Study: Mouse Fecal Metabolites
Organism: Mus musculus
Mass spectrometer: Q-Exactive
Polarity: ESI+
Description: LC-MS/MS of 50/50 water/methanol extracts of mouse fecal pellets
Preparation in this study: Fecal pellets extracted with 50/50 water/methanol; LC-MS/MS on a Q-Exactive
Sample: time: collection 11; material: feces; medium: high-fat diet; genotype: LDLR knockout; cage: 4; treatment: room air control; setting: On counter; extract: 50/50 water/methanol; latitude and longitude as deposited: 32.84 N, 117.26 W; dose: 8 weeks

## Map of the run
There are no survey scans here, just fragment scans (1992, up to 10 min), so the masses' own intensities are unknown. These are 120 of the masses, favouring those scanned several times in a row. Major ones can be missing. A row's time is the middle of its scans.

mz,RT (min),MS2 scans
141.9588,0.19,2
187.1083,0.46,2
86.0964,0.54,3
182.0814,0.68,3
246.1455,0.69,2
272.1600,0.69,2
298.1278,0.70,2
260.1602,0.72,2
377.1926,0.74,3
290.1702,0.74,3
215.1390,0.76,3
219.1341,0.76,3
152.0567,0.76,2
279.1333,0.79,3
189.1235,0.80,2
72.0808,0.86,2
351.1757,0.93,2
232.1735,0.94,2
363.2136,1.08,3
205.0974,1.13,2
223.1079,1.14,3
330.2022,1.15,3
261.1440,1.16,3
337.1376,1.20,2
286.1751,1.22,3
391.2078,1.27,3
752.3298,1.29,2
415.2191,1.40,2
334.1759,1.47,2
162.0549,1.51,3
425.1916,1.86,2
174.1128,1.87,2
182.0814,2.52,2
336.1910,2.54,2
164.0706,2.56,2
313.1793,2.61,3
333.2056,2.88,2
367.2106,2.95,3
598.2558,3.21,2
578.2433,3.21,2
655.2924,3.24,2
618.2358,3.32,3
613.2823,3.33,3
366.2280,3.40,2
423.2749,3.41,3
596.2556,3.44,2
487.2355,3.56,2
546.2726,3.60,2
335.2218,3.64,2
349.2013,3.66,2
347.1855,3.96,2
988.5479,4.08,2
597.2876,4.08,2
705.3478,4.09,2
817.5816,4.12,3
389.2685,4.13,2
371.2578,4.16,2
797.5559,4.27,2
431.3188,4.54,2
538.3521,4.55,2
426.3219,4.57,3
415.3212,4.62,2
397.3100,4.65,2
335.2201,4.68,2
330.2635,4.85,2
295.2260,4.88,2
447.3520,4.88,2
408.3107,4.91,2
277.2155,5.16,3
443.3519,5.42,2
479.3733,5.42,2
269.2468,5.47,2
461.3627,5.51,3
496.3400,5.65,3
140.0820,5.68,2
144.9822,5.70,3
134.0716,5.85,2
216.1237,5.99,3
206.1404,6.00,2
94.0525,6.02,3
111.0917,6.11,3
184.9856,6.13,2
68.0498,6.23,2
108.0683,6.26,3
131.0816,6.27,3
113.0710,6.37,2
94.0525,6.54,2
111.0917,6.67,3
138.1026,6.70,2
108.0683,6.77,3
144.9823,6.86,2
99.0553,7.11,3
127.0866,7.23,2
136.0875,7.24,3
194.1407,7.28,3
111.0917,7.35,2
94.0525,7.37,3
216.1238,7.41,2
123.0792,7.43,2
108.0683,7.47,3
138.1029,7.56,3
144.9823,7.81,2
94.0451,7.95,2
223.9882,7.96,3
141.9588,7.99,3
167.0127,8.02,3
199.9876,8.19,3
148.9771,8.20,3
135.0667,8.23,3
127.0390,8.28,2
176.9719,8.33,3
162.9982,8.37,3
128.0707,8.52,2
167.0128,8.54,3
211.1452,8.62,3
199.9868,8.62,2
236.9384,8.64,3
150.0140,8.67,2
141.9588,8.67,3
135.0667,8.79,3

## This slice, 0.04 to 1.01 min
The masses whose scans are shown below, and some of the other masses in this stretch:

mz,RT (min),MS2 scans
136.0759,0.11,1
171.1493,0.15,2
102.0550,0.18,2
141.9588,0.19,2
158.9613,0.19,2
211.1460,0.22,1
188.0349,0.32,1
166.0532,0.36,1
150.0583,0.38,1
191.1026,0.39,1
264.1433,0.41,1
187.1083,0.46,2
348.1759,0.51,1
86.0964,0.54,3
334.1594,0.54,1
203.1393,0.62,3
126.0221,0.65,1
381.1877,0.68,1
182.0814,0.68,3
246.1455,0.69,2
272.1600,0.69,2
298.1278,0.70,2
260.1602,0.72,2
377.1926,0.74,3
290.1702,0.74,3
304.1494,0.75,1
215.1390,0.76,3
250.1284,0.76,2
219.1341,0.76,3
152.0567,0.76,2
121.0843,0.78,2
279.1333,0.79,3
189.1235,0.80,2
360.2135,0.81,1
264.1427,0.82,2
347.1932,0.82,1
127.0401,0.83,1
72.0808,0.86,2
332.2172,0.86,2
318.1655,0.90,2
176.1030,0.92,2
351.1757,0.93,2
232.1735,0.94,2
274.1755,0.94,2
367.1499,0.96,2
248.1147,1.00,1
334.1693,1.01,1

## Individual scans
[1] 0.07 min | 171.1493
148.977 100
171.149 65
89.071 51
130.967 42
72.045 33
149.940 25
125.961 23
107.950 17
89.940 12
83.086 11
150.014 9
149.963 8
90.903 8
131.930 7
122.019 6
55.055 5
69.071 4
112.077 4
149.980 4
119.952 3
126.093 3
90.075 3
Best ion formula, uncertain: C9H19N2O+. Some main peaks are unassigned, so the spectrum may be mixed.

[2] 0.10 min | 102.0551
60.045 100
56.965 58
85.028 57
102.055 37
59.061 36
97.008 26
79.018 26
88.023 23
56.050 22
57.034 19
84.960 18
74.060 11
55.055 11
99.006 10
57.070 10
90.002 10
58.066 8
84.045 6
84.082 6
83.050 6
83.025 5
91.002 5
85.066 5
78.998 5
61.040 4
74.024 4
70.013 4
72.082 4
Ion formula C4H8NO2+; adduct and structure open.

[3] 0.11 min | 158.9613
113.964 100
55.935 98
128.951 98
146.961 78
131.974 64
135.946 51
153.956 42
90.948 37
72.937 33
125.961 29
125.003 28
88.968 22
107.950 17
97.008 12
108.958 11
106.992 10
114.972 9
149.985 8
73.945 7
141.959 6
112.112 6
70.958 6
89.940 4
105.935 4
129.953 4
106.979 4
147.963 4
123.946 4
Reads as salt cluster ion. (p = 0.80)

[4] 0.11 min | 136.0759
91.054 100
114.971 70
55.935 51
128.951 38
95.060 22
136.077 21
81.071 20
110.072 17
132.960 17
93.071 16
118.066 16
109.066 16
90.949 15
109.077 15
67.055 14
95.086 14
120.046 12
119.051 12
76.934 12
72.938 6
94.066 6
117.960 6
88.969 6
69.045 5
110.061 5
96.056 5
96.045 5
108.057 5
Ion formula C8H10NO+; adduct and structure open. A better scan would help confirm this.

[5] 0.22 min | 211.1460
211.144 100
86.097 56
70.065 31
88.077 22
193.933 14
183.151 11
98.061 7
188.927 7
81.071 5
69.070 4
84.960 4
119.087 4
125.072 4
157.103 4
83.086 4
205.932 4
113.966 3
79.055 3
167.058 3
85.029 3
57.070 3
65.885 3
[M+H]+ of C11H18N2O2; a weak lead is Cyclo(proline-leucine), CC(C)CC1NC(=O)C2CCCN2C1=O or something close to it. (p = 0.53).
Annotated peaks:
211.144 C11H19N2O2+ (precursor)
125.072 C6H9N2O+ (C5H10O lost)
98.061 C5H8NO+ (C6H11NO lost)
88.077 C4H10NO+ (C7H9NO lost)
86.097 C5H12N+ (C6H7NO2 lost)
85.029 C4H5O2+ (C7H14N2 lost)
83.086 C6H11+ (C5H8N2O2 lost)
81.071 C6H9+ (C5H10N2O2 lost)
79.055 C6H7+ (C5H12N2O2 lost)
70.065 C4H8N+ (C7H11NO2 lost)
69.070 C5H9+ (C6H10N2O2 lost)
57.070 C4H9+ (C7H10N2O2 lost)
Structure candidates for C11H18N2O2 [M+H]+, most likely first:
Cyclo(proline-leucine), CC(C)CC1NC(=O)C2CCCN2C1=O: 0.32
CC(C)CC1C(=O)NC2CCCN2C1=O: 0.04
other: 0.64

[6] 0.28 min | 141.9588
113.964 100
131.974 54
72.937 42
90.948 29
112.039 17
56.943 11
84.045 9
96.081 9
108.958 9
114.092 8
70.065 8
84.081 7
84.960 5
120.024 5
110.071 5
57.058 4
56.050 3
Likely iron adduct ion: FeC3H4NO2+. (p = 0.97)

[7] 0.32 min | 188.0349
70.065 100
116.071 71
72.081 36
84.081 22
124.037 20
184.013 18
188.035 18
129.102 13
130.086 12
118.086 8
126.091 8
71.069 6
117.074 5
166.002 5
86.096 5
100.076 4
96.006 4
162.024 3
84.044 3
Tentatively Methionine sulfoxide, C[S+]([O-])CCC(N)C(=O)O (C5H11NO3S, [M+Na]+). (p = 0.59).
Annotated peaks:
188.035 C5H11NNaO3S+ (precursor)
124.037 C4H7NNaO2+ (CH4OS lost)
116.071 C5H10NO2+ (HNaOS lost)
100.076 C5H10NO+ (HNaO2S lost)
96.006 C2H3NNaO2+ (C3H8OS lost)
84.081 C5H10N+ (HNaO3S lost)
72.081 C4H10N+ (CHNaO3S lost)
70.065 C4H8N+ (CH3NaO3S lost)
Structure candidates for C5H11NO3S [M+Na]+, most likely first:
Methionine sulfoxide, C[S+]([O-])CCC(N)C(=O)O: 0.59
other: 0.41

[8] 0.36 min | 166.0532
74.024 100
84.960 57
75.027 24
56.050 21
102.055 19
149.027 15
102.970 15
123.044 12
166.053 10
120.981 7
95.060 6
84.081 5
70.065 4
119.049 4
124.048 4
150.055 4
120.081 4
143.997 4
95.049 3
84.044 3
Appears at about the same time as scan 7, and together they fit one molecule, C5H11NO3S, as [M+Na]+ there and [M+H]+ here. Likely Methionine sulfoxide, C[S+]([O-])CCC(N)C(=O)O (C5H11NO3S, [M+H]+). (p = 0.81).
Annotated peaks:
166.053 C5H12NO3S+ (precursor)
149.027 C5H9O3S+ (NH3 lost)
102.055 C4H8NO2+ (CH4OS lost)
84.081 C5H10N+ (H2O3S lost)
74.024 C2H4NO2+ (C3H8OS lost)
70.065 C4H8N+ (CH4O3S lost)
56.050 C3H6N+ (C2H6O3S lost)
Structure candidates for C5H11NO3S [M+H]+, most likely first:
Methionine sulfoxide, C[S+]([O-])CCC(N)C(=O)O: 0.81
other: 0.19

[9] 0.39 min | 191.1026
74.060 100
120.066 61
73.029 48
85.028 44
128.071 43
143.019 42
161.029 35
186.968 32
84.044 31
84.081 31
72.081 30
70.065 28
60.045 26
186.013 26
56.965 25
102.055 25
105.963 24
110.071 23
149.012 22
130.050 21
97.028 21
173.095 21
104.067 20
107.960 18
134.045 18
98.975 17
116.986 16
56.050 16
C7H15N2O4+; most likely C7H14N2O4 as [M+H]+. No structure assigned. (p = 0.82).
Annotated peaks:
134.045 C4H8NO4+ (C3H7N lost)
130.050 C5H8NO3+ (C2H7NO lost)
128.071 C6H10NO2+ (CH5NO2 lost)
120.066 C4H10NO3+ (C3H5NO lost)
102.055 C4H8NO2+ (C3H7NO2 lost)
97.028 C5H5O2+
85.028 C4H5O2+ (C3H10N2O2 lost)
84.081 C5H10N+ (C2H5NO4 lost)
84.044 C4H6NO+ (C3H9NO3 lost)
74.060 C3H8NO+ (C4H7NO3 lost)
73.029 C3H5O2+ (C4H10N2O2 lost)
72.081 C4H10N+ (C3H5NO4 lost)
70.065 C4H8N+ (C3H7NO4 lost)
60.045 C2H6NO+ (C5H9NO3 lost)
56.050 C3H6N+ (C4H9NO4 lost)
Structure candidates for C7H14N2O4 [M+H]+, most likely first:
alanyl-threonine, CC(N)C(=O)NC(C(=O)O)C(C)O: 0.15
2-(3-aminopropanoylamino)-3-hydroxybutanoic acid, CC(O)C(NC(=O)CCN)C(=O)O: 0.08
other: 0.77

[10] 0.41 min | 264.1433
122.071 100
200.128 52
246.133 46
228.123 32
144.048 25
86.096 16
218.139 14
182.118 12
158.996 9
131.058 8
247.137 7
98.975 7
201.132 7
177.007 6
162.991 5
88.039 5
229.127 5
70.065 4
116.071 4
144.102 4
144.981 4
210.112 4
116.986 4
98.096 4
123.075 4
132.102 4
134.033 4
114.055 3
Best ion formula, uncertain: C11H22NO6+. (p = 0.89).
Annotated peaks:
246.133 C11H20NO5+ (H2O lost)
228.123 C11H18NO4+ (2 H2O lost)
218.139 C10H20NO4+ (CH2O2 lost)
210.112 C11H16NO3+ (3 H2O lost)
200.128 C10H18NO3+ (CH2O2 + H2O lost)
182.118 C10H16NO2+
144.102 C7H14NO2+ (C4H8O4 lost)
116.071 C5H10NO2+ (C6H12O4 lost)
88.039 C3H6NO2+ (C8H16O4 lost)
86.096 C5H12N+ (C6H10O6 lost)
70.065 C4H8N+ (C7H14O6 lost)

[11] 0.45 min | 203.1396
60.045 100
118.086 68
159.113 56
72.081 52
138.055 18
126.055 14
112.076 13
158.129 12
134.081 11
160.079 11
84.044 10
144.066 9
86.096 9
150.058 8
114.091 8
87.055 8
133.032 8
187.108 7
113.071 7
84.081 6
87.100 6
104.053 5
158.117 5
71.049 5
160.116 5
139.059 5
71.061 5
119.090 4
C9H19N2O3+; most likely C9H18N2O3 as [M+H]+. No structure assigned. (p = 0.83). Class: Carboxylic acids and derivatives.
Annotated peaks:
187.108 C8H15N2O3+ (CH4 lost)
159.113 C7H15N2O2+ (C2H4O lost)
158.117 C8H16NO2+ (CH3NO lost)
144.066 C6H10NO3+ (C3H9N lost)
134.081 C5H12NO3+ (C4H7N lost)
126.055 C6H8NO2+
118.086 C5H12NO2+ (C4H7NO lost)
114.091 C6H12NO+ (C3H7NO2 lost)
113.071 C5H9N2O+ (C4H10O2 lost)
112.076 C6H10NO+ (C3H9NO2 lost)
87.055 C3H7N2O+ (C6H12O2 lost)
86.096 C5H12N+ (C4H7NO3 lost)
84.081 C5H10N+ (C4H9NO3 lost)
84.044 C4H6NO+ (C5H13NO2 lost)
72.081 C4H10N+ (C5H9NO3 lost)
71.061 C3H7N2+ (C6H12O3 lost)
71.049 C4H7O+ (C5H12N2O2 lost)
60.045 C2H6NO+ (C7H13NO2 lost)

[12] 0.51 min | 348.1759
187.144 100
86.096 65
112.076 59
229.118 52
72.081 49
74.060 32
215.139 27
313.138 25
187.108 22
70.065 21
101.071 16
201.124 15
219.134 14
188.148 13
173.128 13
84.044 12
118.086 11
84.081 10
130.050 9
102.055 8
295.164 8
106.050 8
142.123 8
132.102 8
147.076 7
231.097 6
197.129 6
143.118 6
C14H26N3O7+; most likely C14H25N3O7 as [M+H]+. No structure assigned. A better scan would help confirm this. (p = 0.84).
Annotated peaks:
313.138 C14H21N2O6+ (H2O + NH3 lost)
231.097 C9H15N2O5+ (C5H11NO2 lost)
229.118 C10H17N2O4+ (C4H9NO3 lost)
219.134 C9H19N2O4+ (C5H7NO3 lost)
215.139 C10H19N2O3+ (C4H7NO4 lost)
201.124 C9H17N2O3+ (C5H9NO4 lost)
197.129 C10H17N2O2+ (C4H9NO5 lost)
187.144 C9H19N2O2+ (C5H7NO5 lost)
187.108 C8H15N2O3+ (C6H11NO4 lost)
173.128 C8H17N2O2+ (C6H9NO5 lost)
147.076 C5H11N2O3+
143.118 C7H15N2O+
142.123 C8H16NO+
132.102 C6H14NO2+
130.050 C5H8NO3+
118.086 C5H12NO2+
112.076 C6H10NO+
106.050 C3H8NO3+
102.055 C4H8NO2+
101.071 C4H9N2O+
86.096 C5H12N+
84.081 C5H10N+
84.044 C4H6NO+
74.060 C3H8NO+
72.081 C4H10N+
70.065 C4H8N+
Structure candidates for C14H25N3O7 [M+H]+, most likely first:
Leu-Ser-Glu, CC(C)CC(N)C(=O)NC(CO)C(=O)NC(CCC(=O)O)C(=O)O: 0.12
other: 0.88

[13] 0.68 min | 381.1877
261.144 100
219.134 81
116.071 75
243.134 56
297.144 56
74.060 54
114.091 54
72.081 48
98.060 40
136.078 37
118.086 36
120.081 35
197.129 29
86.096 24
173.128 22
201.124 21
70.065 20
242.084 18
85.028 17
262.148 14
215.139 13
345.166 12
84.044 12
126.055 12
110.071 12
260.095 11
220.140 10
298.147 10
C15H29N2O9+; most likely C15H28N2O9 as [M+H]+. No structure assigned. (p = 0.84).
Annotated peaks:
345.166 C15H25N2O7+ (2 H2O lost)
297.144 C14H21N2O5+
261.144 C11H21N2O5+ (C4H8O4 lost)
243.134 C11H19N2O4+ (C4H10O5 lost)
219.134 C9H19N2O4+ (C6H10O5 lost)
215.139 C10H19N2O3+ (C5H10O6 lost)
201.124 C9H17N2O3+ (C6H12O6 lost)
197.129 C10H17N2O2+ (C5H12O7 lost)
173.128 C8H17N2O2+
126.055 C6H8NO2+
120.081 C8H10N+
118.086 C5H12NO2+
116.071 C5H10NO2+
114.091 C6H12NO+
98.060 C5H8NO+
86.096 C5H12N+
85.028 C4H5O2+
84.044 C4H6NO+
74.060 C3H8NO+
72.081 C4H10N+
70.065 C4H8N+

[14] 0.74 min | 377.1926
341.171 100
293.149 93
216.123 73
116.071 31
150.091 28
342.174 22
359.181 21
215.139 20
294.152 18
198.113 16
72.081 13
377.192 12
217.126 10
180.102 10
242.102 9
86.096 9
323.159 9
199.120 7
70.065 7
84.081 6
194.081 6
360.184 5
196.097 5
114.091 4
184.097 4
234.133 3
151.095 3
C16H29N2O8+; most likely C16H28N2O8 as [M+H]+. No structure assigned. (p = 0.89).
Annotated peaks:
377.192 C16H29N2O8+ (precursor)
359.181 C16H27N2O7+ (H2O lost)
341.171 C16H25N2O6+ (2 H2O lost)
323.159 C16H23N2O5+ (3 H2O lost)
293.149 C15H21N2O4+
242.102 C11H16NO5+ (C5H13NO3 lost)
216.123 C10H18NO4+ (C6H11NO4 lost)
215.139 C10H19N2O3+ (C6H10O5 lost)
198.113 C10H16NO3+ (C6H13NO5 lost)
196.097 C10H14NO3+ (C6H15NO5 lost)
194.081 C10H12NO3+
180.102 C10H14NO2+ (C6H15NO6 lost)
150.091 C9H12NO+
116.071 C5H10NO2+
86.096 C5H12N+
84.081 C5H10N+
72.081 C4H10N+
70.065 C4H8N+
Structure candidates for C16H28N2O8 [M+H]+, most likely first:
CC(C)C(NCC(=O)C(O)C(O)C(O)CO)C(=O)N1CCCC1C(=O)O (in silico): 0.09
CC(C)C(NCC1(O)OC(CO)C(O)C1O)C(=O)N1CCCC1C(=O)O (in silico): 0.05
other: 0.86

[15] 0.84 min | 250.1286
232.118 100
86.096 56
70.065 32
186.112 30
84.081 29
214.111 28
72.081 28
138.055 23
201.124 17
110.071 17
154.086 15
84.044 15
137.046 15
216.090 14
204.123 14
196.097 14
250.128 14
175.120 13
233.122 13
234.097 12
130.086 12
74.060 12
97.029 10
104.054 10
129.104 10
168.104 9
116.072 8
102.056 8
C10H20NO6+; most likely C10H19NO6 as [M+H]+. No structure assigned. A better scan would help confirm this. (p = 0.93).
Annotated peaks:
250.128 C10H20NO6+ (precursor)
234.097 C9H16NO6+ (CH4 lost)
232.118 C10H18NO5+ (H2O lost)
204.123 C9H18NO4+ (CH2O2 lost)
196.097 C10H14NO3+ (3 H2O lost)
186.112 C9H16NO3+ (CH2O2 + H2O lost)
154.086 C8H12NO2+
138.055 C7H8NO2+
137.046 C7H7NO2+•
130.086 C6H12NO2+ (C4H8O4 lost)
102.056 C4H8NO2+ (C6H12O4 lost)
97.029 C5H5O2+
86.096 C5H12N+ (C5H8O6 lost)
84.081 C5H10N+ (C5H10O6 lost)
84.044 C4H6NO+ (C6H14O5 lost)
74.060 C3H8NO+ (C7H12O5 lost)
72.081 C4H10N+ (C6H10O6 lost)
70.065 C4H8N+ (C6H12O6 lost)
Structure candidates for C10H19NO6 [M+H]+, most likely first:
CC(C)C(NCC(=O)C(O)C(O)CO)C(=O)O: 0.11
CC(C)C(NCC1(O)OCC(O)C1O)C(=O)O (in silico): 0.03
other: 0.86

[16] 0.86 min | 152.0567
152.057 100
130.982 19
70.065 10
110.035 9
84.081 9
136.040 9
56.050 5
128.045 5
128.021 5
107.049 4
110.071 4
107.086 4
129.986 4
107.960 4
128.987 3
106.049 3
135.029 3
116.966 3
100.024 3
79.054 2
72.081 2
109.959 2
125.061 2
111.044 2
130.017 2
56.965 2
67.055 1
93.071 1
Ion formula C5H6N5O+; adduct and structure open.

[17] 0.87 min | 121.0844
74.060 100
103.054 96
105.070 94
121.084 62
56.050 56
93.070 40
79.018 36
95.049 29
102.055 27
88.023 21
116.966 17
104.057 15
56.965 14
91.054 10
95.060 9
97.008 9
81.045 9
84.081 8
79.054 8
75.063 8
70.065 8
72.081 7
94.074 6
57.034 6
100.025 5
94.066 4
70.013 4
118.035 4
By mass alone: 84.081 C5H10N+, 74.060 C3H8NO+.

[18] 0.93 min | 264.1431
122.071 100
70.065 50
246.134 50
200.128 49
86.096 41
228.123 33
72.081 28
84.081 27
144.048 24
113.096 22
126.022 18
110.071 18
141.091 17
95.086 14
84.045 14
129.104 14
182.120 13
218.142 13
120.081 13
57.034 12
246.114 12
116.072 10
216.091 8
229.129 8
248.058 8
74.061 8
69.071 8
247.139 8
Best ion formula, uncertain: C11H22NO6+. (p = 0.89).
Annotated peaks:
246.134 C11H20NO5+ (H2O lost)
228.123 C11H18NO4+ (2 H2O lost)
200.128 C10H18NO3+ (CH2O2 + H2O lost)
141.091 C8H13O2+ (C3H9NO4 lost)
120.081 C8H10N+
113.096 C7H13O+ (C4H9NO5 lost)
95.086 C7H11+ (C4H11NO6 lost)
86.096 C5H12N+ (C6H10O6 lost)
84.081 C5H10N+ (C6H12O6 lost)
84.045 C4H6NO+ (C7H16O5 lost)
74.061 C3H8NO+ (C8H14O5 lost)
72.081 C4H10N+ (C7H12O6 lost)
70.065 C4H8N+ (C7H14O6 lost)
69.071 C5H9+ (C6H13NO6 lost)
57.034 C3H5O+

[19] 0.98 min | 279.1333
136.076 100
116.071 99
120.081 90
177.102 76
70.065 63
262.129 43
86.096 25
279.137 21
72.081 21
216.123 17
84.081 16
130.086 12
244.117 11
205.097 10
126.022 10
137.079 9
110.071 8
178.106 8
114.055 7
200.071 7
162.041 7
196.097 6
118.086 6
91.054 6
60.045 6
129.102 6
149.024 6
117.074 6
[M+H]+ of C14H18N2O4; probably tyrosyl-proline, NC(Cc1ccc(O)cc1)C(=O)N1CCCC1C(=O)O or a near isomer. (p = 0.89). Class: Carboxylic acids and derivatives.
Annotated peaks:
279.137 C14H19N2O4+ (precursor)
205.097 C11H13N2O2+ (C3H6O2 lost)
200.071 C12H10NO2+
196.097 C10H14NO3+ (C4H5NO lost)
177.102 C10H13N2O+ (C4H6O3 lost)
149.024 C8H5O3+ (C6H14N2O lost)
136.076 C8H10NO+ (C6H9NO3 lost)
130.086 C6H12NO2+ (C8H7NO2 lost)
129.102 C6H13N2O+ (C8H6O3 lost)
120.081 C8H10N+ (C6H9NO4 lost)
118.086 C5H12NO2+ (C9H7NO2 lost)
116.071 C5H10NO2+ (C9H9NO2 lost)
114.055 C5H8NO2+ (C9H11NO2 lost)
91.054 C7H7+ (C7H12N2O4 lost)
86.096 C5H12N+ (C9H7NO4 lost)
84.081 C5H10N+ (C9H9NO4 lost)
72.081 C4H10N+
70.065 C4H8N+
60.045 C2H6NO+

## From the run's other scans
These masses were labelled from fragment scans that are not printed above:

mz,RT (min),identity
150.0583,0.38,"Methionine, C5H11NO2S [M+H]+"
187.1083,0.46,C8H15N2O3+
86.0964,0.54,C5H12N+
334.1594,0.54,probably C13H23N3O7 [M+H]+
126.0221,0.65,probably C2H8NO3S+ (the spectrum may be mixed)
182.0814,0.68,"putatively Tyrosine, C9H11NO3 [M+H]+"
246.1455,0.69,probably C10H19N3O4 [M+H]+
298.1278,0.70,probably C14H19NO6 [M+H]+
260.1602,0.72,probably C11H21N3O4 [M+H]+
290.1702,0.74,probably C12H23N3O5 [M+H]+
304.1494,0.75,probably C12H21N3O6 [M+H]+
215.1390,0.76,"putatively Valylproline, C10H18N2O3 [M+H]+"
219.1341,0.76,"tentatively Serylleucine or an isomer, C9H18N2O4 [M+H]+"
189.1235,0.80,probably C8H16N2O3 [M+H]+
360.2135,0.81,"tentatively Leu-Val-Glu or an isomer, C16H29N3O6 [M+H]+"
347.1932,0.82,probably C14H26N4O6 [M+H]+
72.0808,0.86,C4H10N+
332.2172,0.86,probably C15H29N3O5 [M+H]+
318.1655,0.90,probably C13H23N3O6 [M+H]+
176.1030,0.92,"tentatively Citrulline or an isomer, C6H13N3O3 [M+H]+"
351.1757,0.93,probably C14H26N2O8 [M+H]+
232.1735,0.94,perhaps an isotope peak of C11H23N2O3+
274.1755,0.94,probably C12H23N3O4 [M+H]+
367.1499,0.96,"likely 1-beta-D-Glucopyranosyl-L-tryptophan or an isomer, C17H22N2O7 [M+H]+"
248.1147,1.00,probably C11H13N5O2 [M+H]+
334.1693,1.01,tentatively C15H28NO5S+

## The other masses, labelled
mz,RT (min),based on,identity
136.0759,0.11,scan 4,probably C8H10NO+
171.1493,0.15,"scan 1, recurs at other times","tentatively C9H19N2O+ (the spectrum may be mixed) (perhaps background, or a peak's tail)"
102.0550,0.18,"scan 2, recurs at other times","probably C4H8NO2+ (perhaps background, or a peak's tail)"
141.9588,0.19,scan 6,probably an iron adduct ion
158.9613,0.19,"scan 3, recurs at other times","probably a salt cluster ion (perhaps background, or a peak's tail)"
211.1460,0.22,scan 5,"tentatively Cyclo(proline-leucine) or an isomer, C11H18N2O2 [M+H]+"
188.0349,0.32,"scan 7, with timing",probably [M+Na]+ of the molecule that gives 166.0532 (likely Methionine sulfoxide)
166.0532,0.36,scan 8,"likely Methionine sulfoxide, C5H11NO3S [M+H]+"
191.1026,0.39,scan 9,probably C7H14N2O4 [M+H]+
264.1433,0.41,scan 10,tentatively C11H22NO6+
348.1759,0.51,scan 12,probably C14H25N3O7 [M+H]+
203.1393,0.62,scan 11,probably C9H18N2O3 [M+H]+
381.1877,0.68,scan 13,probably C15H28N2O9 [M+H]+
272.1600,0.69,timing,probably [M+H-H2O]+ of the molecule that gives 290.1702 (C12H23N3O5)
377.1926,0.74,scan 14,probably C16H28N2O8 [M+H]+
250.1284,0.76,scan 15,probably C10H19NO6 [M+H]+
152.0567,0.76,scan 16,probably C5H6N5O+
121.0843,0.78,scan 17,no label
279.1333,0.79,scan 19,"likely tyrosyl-proline or an isomer, C14H18N2O4 [M+H]+"
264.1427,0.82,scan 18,tentatively C11H22NO6+
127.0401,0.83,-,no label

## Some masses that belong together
- At 0.36 min, 2 masses probably come from one molecule, likely Methionine sulfoxide (C5H11NO3S): 166.0532 [M+H]+ and 188.0349 [M+Na]+.
- At 0.74 min, 2 masses probably come from one molecule, C12H23N3O5: 290.1702 [M+H]+ and 272.1600 [M+H-H2O]+.